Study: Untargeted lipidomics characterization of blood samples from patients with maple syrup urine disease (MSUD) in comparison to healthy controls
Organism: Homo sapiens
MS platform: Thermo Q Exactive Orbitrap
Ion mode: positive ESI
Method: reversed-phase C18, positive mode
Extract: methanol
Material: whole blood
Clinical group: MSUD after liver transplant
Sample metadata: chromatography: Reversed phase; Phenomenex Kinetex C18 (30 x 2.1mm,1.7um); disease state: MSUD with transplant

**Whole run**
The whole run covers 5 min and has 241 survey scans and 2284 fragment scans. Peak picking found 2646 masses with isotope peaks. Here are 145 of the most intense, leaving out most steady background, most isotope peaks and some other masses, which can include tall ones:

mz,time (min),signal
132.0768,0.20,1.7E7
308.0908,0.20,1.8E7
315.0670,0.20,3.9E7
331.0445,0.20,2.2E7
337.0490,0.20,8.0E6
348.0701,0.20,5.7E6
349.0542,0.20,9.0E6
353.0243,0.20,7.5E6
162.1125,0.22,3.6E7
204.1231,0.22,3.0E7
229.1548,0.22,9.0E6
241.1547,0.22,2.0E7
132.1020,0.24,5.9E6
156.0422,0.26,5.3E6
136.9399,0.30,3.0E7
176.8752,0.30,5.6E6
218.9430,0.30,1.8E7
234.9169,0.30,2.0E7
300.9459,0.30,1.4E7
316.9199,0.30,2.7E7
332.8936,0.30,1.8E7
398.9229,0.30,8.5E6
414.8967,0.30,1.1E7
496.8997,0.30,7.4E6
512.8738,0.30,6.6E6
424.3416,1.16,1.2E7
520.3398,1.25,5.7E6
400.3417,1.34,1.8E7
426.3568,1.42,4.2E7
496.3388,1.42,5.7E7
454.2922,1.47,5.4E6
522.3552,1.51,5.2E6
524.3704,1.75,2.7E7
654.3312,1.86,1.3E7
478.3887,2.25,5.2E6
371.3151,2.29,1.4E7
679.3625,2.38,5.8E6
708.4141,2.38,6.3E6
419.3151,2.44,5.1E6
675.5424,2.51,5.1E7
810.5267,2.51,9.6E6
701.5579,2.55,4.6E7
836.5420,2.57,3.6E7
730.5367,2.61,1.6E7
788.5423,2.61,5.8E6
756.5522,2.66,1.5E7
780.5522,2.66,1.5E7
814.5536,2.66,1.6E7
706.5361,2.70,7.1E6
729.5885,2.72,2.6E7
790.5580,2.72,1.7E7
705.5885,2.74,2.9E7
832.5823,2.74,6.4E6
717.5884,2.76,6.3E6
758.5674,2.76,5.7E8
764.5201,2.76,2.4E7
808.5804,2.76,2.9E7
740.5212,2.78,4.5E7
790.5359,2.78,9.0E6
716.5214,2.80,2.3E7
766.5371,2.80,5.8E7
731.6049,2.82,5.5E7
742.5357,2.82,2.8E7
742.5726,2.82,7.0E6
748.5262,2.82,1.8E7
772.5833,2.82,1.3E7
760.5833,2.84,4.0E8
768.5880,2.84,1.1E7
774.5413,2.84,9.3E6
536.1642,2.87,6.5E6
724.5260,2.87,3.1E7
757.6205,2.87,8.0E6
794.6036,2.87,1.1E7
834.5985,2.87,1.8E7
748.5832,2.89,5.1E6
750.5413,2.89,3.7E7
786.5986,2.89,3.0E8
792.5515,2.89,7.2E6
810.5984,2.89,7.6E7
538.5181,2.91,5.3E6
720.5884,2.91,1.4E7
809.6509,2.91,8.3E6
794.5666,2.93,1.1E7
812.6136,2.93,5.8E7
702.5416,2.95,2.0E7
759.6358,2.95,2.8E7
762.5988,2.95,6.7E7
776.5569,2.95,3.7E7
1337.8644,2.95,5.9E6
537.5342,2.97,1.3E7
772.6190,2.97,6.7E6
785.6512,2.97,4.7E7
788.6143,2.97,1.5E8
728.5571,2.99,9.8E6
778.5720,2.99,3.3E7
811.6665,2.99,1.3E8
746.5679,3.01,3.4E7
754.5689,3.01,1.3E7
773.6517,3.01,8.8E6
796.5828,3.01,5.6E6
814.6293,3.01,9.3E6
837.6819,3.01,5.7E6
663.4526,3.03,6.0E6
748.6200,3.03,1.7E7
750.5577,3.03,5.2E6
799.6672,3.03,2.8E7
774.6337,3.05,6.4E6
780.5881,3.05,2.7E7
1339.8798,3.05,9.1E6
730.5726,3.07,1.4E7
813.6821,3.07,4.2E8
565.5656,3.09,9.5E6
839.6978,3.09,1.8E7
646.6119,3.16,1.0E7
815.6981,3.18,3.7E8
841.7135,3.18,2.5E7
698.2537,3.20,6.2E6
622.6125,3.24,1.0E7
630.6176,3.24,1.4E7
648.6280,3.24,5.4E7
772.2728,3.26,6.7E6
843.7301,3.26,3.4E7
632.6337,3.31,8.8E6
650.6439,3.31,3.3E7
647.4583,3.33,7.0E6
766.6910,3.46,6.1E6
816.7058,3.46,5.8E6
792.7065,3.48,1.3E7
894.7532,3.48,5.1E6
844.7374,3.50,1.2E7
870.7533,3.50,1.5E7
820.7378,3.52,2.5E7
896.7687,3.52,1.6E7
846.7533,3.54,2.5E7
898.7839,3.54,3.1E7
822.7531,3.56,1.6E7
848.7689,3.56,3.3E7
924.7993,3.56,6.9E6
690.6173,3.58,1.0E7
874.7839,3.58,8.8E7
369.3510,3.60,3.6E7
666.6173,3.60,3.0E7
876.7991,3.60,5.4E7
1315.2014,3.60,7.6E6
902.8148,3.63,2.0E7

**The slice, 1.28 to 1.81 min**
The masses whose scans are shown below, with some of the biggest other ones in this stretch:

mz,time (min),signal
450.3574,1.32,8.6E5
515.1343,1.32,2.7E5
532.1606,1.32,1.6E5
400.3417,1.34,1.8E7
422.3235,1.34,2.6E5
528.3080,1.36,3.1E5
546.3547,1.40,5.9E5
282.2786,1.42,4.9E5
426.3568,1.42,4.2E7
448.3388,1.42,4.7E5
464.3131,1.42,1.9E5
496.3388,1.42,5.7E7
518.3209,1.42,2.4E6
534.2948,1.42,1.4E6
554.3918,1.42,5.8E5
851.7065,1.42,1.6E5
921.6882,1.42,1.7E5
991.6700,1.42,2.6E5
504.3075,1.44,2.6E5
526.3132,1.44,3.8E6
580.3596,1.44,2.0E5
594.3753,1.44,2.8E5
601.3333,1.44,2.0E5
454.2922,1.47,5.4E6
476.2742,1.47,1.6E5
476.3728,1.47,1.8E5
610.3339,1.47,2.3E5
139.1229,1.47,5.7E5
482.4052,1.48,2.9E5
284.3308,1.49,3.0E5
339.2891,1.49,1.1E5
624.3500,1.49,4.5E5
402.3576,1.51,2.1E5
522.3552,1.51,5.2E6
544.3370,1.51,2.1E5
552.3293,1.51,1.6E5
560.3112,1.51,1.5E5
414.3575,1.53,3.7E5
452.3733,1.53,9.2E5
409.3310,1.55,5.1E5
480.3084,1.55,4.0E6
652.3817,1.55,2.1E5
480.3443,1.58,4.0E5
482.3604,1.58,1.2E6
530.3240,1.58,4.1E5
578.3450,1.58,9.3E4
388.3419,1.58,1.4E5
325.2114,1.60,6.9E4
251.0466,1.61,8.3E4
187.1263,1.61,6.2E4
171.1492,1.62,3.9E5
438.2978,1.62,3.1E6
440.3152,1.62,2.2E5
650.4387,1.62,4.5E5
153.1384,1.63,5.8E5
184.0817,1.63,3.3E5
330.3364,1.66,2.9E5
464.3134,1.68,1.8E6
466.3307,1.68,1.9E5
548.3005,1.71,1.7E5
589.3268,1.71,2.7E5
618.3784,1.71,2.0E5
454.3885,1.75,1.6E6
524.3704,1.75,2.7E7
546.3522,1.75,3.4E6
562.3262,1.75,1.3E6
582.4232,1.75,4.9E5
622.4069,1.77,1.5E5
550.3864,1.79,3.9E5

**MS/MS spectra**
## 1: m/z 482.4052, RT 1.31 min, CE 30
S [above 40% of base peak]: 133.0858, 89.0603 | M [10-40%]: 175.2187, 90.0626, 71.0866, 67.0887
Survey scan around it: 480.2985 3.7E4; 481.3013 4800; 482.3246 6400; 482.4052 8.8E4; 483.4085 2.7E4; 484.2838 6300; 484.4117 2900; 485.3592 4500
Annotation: Likely formula C25H52O7 ([M+NH4]+, ion C25H56NO7+). Class: Organooxygen compounds.
Candidates for C25H52O7 [M+NH4]+, with the chance of each:
CCCCCCCCCCCCCOCCOCCOCCOCCOCCOCCO: 0.20
none of these: 0.80
Assigned peaks:
71.0866 C5H11+

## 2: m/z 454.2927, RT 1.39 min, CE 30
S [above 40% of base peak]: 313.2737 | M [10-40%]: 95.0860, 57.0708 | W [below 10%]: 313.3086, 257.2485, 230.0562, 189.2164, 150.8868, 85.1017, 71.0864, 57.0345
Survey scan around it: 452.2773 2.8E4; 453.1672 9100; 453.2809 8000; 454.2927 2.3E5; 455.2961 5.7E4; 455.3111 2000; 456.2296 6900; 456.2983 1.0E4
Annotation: Lipid: LPE 16:0 (C21H44NO7P, [M+H]+).
Assigned peaks:
57.0708 C4H9+
71.0864 C5H11+
85.1017 C6H13+
95.0860 C7H11+
257.2485 C16H33O2+ loss of C5H12NO5P
313.2737 C19H37O3+ loss of C2H8NO4P

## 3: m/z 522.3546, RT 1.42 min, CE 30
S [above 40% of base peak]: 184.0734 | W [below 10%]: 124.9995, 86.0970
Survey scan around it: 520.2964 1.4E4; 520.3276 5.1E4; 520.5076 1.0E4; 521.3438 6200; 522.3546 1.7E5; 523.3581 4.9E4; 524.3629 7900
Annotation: Ion formula C26H53NO7P+; adduct and structure open. Class: Glycerophospholipids.
Assigned peaks:
86.0970 C5H12N+
184.0734 C5H15NO4P+

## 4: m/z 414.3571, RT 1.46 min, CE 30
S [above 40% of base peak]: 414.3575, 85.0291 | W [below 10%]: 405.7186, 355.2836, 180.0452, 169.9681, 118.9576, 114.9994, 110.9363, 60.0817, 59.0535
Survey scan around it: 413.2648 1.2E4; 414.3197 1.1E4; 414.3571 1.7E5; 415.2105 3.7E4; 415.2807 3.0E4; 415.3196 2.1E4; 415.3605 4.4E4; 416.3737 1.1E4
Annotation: Lipid: CAR 17:0 (C24H47NO4, [M+H]+).
Assigned peaks:
60.0817 C3H10N+
85.0291 C4H5O2+
414.3575 precursor

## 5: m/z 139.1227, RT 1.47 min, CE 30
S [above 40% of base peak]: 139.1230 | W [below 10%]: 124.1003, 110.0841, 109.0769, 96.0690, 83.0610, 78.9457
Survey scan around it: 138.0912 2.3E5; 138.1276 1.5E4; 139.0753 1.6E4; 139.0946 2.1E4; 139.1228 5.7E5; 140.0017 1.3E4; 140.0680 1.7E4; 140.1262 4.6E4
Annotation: Ion formula C8H15N2+; adduct and structure open.
Candidates, with the chance of each:
C4mim, CCCCn1cc[n+](C)c1 as [M]+: 0.20
5-butan-2-yl-2-methyl-1H-imidazole, CCC(C)c1cnc(C)[nH]1 as [M+H]+: 0.09
5-butan-2-yl-1-methylimidazole, CCC(C)c1cncn1C as [M+H]+: 0.05
none of these: 0.66
Assigned peaks:
83.0610 C4H7N2+ loss of C4H8
109.0769 C6H9N2+ loss of C2H6
139.1230 precursor

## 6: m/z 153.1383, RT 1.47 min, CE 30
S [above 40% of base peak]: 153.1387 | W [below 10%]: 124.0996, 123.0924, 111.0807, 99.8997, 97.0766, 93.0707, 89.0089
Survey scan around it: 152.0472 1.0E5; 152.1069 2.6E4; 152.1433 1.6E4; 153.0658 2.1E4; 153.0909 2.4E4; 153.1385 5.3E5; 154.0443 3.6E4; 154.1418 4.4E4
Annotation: Ion formula C9H17N2+; adduct and structure open.
Assigned peaks:
93.0707 C7H9+ loss of C2H8N2
97.0766 C5H9N2+ loss of C4H8
123.0924 C7H11N2+ loss of C2H6
153.1387 precursor

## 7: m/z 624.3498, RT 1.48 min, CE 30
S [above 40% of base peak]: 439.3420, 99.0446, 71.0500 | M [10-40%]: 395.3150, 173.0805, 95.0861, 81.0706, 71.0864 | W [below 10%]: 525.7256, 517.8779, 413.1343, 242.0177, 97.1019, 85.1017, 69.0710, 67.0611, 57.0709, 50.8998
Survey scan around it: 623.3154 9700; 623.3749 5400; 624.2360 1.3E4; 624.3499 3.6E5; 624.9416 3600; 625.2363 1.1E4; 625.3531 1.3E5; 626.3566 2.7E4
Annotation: Ion formula C29H55NO11P+; adduct and structure open. Class: Glycerophospholipids.
Assigned peaks:
57.0709 C4H9+
69.0710 C5H9+
71.0500 C4H7O+
71.0864 C5H11+
81.0706 C6H9+
85.1017 C6H13+
95.0861 C7H11+
97.1019 C7H13+
99.0446 C5H7O2+
439.3420 C26H47O5+ loss of C3H8NO6P

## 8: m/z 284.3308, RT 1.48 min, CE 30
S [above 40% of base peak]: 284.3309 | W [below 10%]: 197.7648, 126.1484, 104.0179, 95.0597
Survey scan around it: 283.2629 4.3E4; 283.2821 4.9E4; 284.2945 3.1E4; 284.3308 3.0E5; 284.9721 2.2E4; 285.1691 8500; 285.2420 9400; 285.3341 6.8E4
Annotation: Ion formula probably C19H42N+.

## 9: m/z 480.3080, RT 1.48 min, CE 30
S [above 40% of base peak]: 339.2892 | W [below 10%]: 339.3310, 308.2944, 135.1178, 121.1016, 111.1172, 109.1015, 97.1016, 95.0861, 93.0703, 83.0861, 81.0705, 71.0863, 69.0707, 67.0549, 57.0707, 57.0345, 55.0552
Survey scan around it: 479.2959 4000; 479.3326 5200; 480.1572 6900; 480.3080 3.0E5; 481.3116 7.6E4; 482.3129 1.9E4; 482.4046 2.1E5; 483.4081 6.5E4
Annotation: Lipid: LPE 18:1 (C23H46NO7P, [M+H]+).
Assigned peaks:
69.0707 C5H9+
81.0705 C6H9+
83.0861 C6H11+
95.0861 C7H11+
97.1016 C7H13+
109.1015 C8H13+
121.1016 C9H13+
339.2892 C21H39O3+ loss of C2H8NO4P

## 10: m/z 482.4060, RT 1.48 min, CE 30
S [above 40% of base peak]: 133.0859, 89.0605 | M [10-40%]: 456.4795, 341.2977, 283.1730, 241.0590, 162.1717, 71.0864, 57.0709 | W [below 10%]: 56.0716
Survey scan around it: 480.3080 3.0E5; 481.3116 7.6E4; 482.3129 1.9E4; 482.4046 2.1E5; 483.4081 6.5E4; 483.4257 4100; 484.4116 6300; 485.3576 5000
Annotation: Likely formula C25H52O7 ([M+NH4]+, ion C25H56NO7+). Class: Organooxygen compounds.
Assigned peaks:
57.0709 C4H9+
71.0864 C5H11+

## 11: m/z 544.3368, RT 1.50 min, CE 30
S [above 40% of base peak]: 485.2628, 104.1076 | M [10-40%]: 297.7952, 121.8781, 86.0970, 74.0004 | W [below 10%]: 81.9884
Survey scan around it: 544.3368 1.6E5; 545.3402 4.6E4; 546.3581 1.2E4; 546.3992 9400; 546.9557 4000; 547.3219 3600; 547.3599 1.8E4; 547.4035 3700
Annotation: Elutes with scan 3, and the two masses fit one molecule, C26H52NO7P, as [M+H]+ there and [M+Na]+ here. That would make the ion C26H52NNaO7P+.
Assigned peaks:
86.0970 C5H12N+
104.1076 C5H14NO+

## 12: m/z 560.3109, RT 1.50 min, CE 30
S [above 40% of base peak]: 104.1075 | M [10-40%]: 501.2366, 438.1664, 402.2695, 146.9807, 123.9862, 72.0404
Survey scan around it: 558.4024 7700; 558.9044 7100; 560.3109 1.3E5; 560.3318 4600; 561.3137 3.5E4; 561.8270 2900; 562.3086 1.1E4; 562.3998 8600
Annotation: Appears at about the same time as scan 11, and the two masses fit one molecule, C26H52NO7P, as [M+Na]+ there and [M+K]+ here. [M+K]+ of LPC 18:1, C26H52NO7P. Another ion of the same compound would help confirm this.
Assigned peaks:
104.1075 C5H14NO+

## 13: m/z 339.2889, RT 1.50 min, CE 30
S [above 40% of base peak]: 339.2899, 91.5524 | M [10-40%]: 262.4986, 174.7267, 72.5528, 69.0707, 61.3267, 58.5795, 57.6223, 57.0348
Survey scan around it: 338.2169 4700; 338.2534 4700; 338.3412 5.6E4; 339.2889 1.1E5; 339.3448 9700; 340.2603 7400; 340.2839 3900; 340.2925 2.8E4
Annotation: Ion formula C21H39O3+; adduct and structure open. This scan alone may not settle the call. Some main peaks are unassigned, so the spectrum may be mixed.

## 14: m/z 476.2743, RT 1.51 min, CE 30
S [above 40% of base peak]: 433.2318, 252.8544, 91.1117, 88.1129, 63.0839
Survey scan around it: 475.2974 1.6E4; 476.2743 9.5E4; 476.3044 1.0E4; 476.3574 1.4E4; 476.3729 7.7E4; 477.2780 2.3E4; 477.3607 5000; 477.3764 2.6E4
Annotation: Elutes with scan 2, and the two masses fit one molecule, C21H44NO7P, as [M+H]+ there and [M+Na]+ here. So this ion is probably C21H44NNaO7P+.

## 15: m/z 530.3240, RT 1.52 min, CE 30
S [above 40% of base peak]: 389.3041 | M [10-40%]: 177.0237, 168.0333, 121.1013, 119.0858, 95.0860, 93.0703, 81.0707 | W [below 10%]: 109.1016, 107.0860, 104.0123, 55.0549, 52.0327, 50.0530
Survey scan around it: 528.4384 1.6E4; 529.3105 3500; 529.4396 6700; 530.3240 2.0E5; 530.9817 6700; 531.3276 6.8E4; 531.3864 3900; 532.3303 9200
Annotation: lysophosphatidylethanolamine; LPE 22:4; C27H48NO7P; [M+H]+.
Assigned peaks:
55.0549 C4H7+
81.0707 C6H9+
93.0703 C7H9+
95.0860 C7H11+
107.0860 C8H11+
109.1016 C8H13+
119.0858 C9H11+
121.1013 C9H13+

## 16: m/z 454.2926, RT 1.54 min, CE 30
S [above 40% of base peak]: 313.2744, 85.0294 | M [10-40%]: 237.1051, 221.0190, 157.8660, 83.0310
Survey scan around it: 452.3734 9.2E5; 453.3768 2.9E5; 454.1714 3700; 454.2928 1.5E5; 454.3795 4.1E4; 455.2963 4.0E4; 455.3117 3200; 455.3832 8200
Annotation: Lipid: LPE 16:0 (C21H44NO7P, [M+H]+).
Assigned peaks:
85.0294 C4H5O2+
313.2744 C19H37O3+ loss of C2H8NO4P

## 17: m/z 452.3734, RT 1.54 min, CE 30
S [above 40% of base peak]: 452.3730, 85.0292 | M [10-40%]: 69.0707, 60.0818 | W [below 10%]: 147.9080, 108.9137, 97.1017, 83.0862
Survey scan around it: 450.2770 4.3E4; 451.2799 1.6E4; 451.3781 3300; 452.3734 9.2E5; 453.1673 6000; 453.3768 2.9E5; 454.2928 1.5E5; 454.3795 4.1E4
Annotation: Ion formula C27H50NO4+; adduct and structure open. Class: Fatty Acyls.
Assigned peaks:
60.0818 C3H10N+
69.0707 C5H9+
83.0862 C6H11+
85.0292 C4H5O2+
97.1017 C7H13+
452.3730 precursor

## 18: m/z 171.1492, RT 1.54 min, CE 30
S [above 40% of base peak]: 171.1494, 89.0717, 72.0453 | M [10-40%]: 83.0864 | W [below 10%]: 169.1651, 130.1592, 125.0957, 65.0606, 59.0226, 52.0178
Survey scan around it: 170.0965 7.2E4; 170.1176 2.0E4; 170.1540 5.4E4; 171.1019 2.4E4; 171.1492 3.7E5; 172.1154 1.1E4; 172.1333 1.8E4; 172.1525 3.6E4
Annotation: Likely formula C9H18N2O ([M+H]+, ion C9H19N2O+).
Candidates for C9H18N2O [M+H]+, with the chance of each:
3-Cyclohexyl-1,1-dimethylurea, CN(C)C(=O)NC1CCCCC1: 0.36
none of these: 0.64
Assigned peaks:
72.0453 C3H6NO+ loss of C6H13N
83.0864 C6H11+ loss of C3H8N2O
89.0717 C3H9N2O+ loss of C6H10
125.0957 C8H13O+ loss of CH6N2
171.1494 precursor

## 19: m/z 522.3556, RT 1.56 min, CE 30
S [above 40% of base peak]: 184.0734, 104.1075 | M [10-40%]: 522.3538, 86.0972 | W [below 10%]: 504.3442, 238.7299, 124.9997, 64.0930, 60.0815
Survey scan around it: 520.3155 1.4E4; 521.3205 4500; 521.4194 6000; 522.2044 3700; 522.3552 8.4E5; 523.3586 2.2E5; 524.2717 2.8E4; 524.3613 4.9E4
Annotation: Appears at about the same time as scan 12, and the two masses fit one molecule, C26H52NO7P, as [M+K]+ there and [M+H]+ here. Lipid: LPC 18:1 (C26H52NO7P, [M+H]+).
Assigned peaks:
86.0972 C5H12N+
104.1075 C5H14NO+
184.0734 C5H15NO4P+
522.3538 precursor

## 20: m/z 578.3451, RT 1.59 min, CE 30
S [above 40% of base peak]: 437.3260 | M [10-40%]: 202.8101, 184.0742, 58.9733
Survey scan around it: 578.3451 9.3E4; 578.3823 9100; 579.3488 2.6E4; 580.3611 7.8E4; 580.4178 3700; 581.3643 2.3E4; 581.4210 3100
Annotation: Ion formula probably C28H53NO9P+. Class: Glycerophospholipids.
Assigned peaks:
184.0742 C5H15NO4P+
437.3260 C26H45O5+ loss of C2H8NO4P

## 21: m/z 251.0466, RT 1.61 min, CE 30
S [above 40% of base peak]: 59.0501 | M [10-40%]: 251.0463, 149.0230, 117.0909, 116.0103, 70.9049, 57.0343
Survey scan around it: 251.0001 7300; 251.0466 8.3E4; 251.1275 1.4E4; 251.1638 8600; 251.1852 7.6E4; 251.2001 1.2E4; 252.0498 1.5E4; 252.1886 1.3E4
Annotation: No annotation. The spectrum may be mixed.

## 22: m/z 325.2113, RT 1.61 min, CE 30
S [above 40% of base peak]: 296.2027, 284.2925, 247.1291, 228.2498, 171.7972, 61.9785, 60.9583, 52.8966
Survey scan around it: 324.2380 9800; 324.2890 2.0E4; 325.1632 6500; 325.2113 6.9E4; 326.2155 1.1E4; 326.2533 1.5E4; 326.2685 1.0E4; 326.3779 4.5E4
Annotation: Ion formula probably C20H30NaO2+. Another ion of the same compound would help confirm this. Some main peaks are unassigned, so the spectrum may be mixed.

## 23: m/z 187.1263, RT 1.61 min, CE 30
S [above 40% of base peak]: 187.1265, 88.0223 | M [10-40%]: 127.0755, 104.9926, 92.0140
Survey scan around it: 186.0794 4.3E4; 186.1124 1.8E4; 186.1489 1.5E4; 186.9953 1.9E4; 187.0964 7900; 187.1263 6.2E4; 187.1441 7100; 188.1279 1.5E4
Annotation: Tentatively 3-cyclohexyl-1,1-dimethylthiourea, CN(C)C(=S)NC1CCCCC1 (C9H18N2S, [M+H]+). This scan alone may not settle the call.
Candidates for C9H18N2S [M+H]+, with the chance of each:
3-cyclohexyl-1,1-dimethylthiourea, CN(C)C(=S)NC1CCCCC1: 0.66
none of these: 0.34
Assigned peaks:
88.0223 C3H6NS+ loss of C6H13N
187.1265 precursor

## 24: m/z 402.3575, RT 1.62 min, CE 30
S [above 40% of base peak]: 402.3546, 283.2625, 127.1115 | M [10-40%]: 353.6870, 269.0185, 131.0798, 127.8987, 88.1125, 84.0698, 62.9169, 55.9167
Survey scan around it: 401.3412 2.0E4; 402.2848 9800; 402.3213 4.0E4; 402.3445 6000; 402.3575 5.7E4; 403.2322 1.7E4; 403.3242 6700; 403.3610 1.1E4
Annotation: Ion formula probably C23H48NO4+. This scan alone may not settle the call. The spectrum may be mixed.

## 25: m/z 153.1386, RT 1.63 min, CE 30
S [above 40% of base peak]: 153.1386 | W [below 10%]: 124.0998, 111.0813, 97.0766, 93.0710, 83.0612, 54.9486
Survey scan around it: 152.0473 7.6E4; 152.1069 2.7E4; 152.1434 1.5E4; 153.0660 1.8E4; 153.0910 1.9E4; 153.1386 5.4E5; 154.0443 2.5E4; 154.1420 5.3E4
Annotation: Ion formula C9H17N2+; adduct and structure open.
Assigned peaks:
83.0612 C4H7N2+ loss of C5H10
93.0710 C7H9+ loss of C2H8N2
97.0766 C5H9N2+ loss of C4H8
153.1386 precursor

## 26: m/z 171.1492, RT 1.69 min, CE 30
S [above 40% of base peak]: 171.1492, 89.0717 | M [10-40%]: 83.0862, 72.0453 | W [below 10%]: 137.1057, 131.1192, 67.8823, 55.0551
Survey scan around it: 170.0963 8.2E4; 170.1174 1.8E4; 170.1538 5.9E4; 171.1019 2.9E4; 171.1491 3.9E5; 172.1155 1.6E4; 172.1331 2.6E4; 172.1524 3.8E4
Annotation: Likely formula C9H18N2O ([M+H]+, ion C9H19N2O+).
Candidates for C9H18N2O [M+H]+, with the chance of each:
3-Cyclohexyl-1,1-dimethylurea, CN(C)C(=O)NC1CCCCC1: 0.28
none of these: 0.72
Assigned peaks:
55.0551 C4H7+ loss of C5H12N2O
72.0453 C3H6NO+ loss of C6H13N
83.0862 C6H11+ loss of C3H8N2O
89.0717 C3H9N2O+ loss of C6H10
171.1492 precursor

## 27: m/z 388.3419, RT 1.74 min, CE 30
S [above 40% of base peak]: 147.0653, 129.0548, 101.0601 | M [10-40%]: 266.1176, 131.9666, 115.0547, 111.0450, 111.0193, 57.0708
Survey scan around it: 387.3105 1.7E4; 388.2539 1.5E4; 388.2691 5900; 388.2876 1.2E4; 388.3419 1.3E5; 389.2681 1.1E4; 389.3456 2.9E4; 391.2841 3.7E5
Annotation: Ion formula C22H46NO4+; adduct and structure open. Class: Fatty Acyls.
Assigned peaks:
57.0708 C4H9+
101.0601 C5H9O2+
111.0450 C6H7O2+
115.0547 C9H7+
129.0548 C6H9O3+
147.0653 C6H11O4+

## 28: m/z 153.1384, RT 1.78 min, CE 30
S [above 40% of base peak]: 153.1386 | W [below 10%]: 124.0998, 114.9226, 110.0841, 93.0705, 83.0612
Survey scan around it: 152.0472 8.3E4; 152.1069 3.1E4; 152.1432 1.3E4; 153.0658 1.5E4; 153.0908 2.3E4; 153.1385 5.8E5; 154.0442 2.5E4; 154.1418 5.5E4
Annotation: Ion formula C9H17N2+; adduct and structure open.
Assigned peaks:
83.0612 C4H7N2+ loss of C5H10
93.0705 C7H9+ loss of C2H8N2
153.1386 precursor

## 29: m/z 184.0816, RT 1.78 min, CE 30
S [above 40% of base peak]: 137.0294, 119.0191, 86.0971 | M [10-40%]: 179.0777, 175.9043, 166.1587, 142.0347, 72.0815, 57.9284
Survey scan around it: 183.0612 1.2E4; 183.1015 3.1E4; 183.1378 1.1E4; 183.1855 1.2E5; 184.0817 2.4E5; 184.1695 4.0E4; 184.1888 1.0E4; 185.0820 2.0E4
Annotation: Precursor loses C3H6 to 142.0347.

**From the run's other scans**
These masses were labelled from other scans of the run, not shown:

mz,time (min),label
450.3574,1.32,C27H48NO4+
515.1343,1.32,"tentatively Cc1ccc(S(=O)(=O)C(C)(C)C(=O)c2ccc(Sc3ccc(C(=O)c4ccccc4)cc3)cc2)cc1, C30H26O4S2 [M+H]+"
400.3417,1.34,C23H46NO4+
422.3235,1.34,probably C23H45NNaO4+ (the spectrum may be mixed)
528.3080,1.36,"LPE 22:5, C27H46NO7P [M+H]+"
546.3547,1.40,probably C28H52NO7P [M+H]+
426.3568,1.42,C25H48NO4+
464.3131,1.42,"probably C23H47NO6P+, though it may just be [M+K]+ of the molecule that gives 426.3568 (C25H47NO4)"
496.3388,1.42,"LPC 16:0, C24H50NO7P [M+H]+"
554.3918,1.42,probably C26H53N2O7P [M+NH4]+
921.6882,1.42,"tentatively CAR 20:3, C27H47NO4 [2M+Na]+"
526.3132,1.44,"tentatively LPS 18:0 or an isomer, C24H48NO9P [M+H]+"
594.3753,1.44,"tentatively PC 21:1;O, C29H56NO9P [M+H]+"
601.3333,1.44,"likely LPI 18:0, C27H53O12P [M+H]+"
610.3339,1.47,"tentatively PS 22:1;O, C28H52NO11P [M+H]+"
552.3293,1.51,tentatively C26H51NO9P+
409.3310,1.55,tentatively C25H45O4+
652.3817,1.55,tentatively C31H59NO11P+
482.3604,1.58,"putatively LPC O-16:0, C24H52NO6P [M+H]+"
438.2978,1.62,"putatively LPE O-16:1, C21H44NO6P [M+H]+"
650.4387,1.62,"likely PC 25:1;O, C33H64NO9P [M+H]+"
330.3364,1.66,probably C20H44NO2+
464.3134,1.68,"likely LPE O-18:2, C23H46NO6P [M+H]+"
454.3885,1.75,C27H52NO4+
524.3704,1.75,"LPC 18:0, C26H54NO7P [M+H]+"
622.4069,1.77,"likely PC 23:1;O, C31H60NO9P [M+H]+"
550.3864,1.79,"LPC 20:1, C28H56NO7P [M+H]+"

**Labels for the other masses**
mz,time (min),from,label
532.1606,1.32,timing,probably [M+NH4]+ of the molecule that gives 515.1343 (C30H26O4S2)
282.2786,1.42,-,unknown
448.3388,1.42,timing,probably [M+Na]+ of the molecule that gives 426.3568 (C25H47NO4)
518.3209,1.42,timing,probably [M+Na]+ of the molecule that gives 496.3388 (LPC 16:0)
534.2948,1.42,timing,probably [M+K]+ of the molecule that gives 496.3388 (LPC 16:0)
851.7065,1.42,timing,probably [2M+H]+ of the molecule that gives 426.3568 (C25H47NO4)
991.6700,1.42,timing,probably [2M+H]+ of the molecule that gives 496.3388 (LPC 16:0)
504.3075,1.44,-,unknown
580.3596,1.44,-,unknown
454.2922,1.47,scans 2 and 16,"LPE 16:0, C21H44NO7P [M+H]+"
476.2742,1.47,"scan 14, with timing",probably [M+Na]+ of the molecule that gives 454.2922 (LPE 16:0)
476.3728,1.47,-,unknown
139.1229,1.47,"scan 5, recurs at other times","C8H15N2+ (perhaps background, or a peak's tail)"
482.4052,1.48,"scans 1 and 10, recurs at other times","probably C25H52O7 [M+NH4]+ (perhaps background, or a peak's tail)"
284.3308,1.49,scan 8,tentatively C19H42N+
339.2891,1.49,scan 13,probably C21H39O3+ (the spectrum may be mixed)
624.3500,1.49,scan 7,C29H55NO11P+
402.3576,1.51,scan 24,tentatively C23H48NO4+ (the spectrum may be mixed)
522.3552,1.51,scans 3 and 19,"LPC 18:1, C26H52NO7P [M+H]+"
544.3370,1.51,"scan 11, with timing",probably [M+Na]+ of the molecule that gives 522.3552 (LPC 18:1)
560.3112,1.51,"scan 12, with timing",probably [M+K]+ of the molecule that gives 522.3552 (LPC 18:1)
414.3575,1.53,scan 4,"CAR 17:0, C24H47NO4 [M+H]+"
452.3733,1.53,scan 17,C27H50NO4+
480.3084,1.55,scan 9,"LPE 18:1, C23H46NO7P [M+H]+"
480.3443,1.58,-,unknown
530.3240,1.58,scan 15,"LPE 22:4, C27H48NO7P [M+H]+"
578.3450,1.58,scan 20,tentatively C28H53NO9P+
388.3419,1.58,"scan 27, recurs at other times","C22H46NO4+ (perhaps background, or a peak's tail)"
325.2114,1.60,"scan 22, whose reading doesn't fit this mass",unknown
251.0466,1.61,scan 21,unknown
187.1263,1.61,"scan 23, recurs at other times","tentatively 3-cyclohexyl-1,1-dimethylthiourea, C9H18N2S [M+H]+ (perhaps background, or a peak's tail)"
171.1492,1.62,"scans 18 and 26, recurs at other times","probably C9H18N2O [M+H]+ (perhaps background, or a peak's tail)"
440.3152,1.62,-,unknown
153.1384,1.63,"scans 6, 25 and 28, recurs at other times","C9H17N2+ (perhaps background, or a peak's tail)"
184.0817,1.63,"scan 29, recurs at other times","unknown (perhaps background, or a peak's tail)"
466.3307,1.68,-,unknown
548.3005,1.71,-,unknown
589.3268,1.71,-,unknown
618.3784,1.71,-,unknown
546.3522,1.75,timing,probably [M+Na]+ of the molecule that gives 524.3704 (LPC 18:0)
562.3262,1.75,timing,probably [M+K]+ of the molecule that gives 524.3704 (LPC 18:0)
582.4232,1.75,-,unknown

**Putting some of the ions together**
- At 1.32 min, 2 masses probably come from one molecule, tentatively Cc1ccc(S(=O)(=O)C(C)(C)C(=O)c2ccc(Sc3ccc(C(=O)c4ccccc4)cc3)cc2)cc1 (C30H26O4S2): 515.1343 [M+H]+ and 532.1606 [M+NH4]+.
- At 1.42 min, 4 masses probably come from one molecule, LPC 16:0 (C24H50NO7P): 496.3388 [M+H]+, 518.3209 [M+Na]+, 534.2948 [M+K]+ and 991.6700 [2M+H]+.
- At 1.42 min, 3 masses probably come from one molecule, C25H47NO4: 426.3568 [M+H]+, 448.3388 [M+Na]+ and 851.7065 [2M+H]+.
- At 1.47 min, 2 masses probably come from one molecule, LPE 16:0 (C21H44NO7P): 454.2922 [M+H]+ and 476.2742 [M+Na]+.
- At 1.51 min, 3 masses probably come from one molecule, LPC 18:1 (C26H52NO7P): 522.3552 [M+H]+, 544.3370 [M+Na]+ and 560.3112 [M+K]+.
- At 1.75 min, 3 masses probably come from one molecule, LPC 18:0 (C26H54NO7P): 524.3704 [M+H]+, 546.3522 [M+Na]+ and 562.3262 [M+K]+.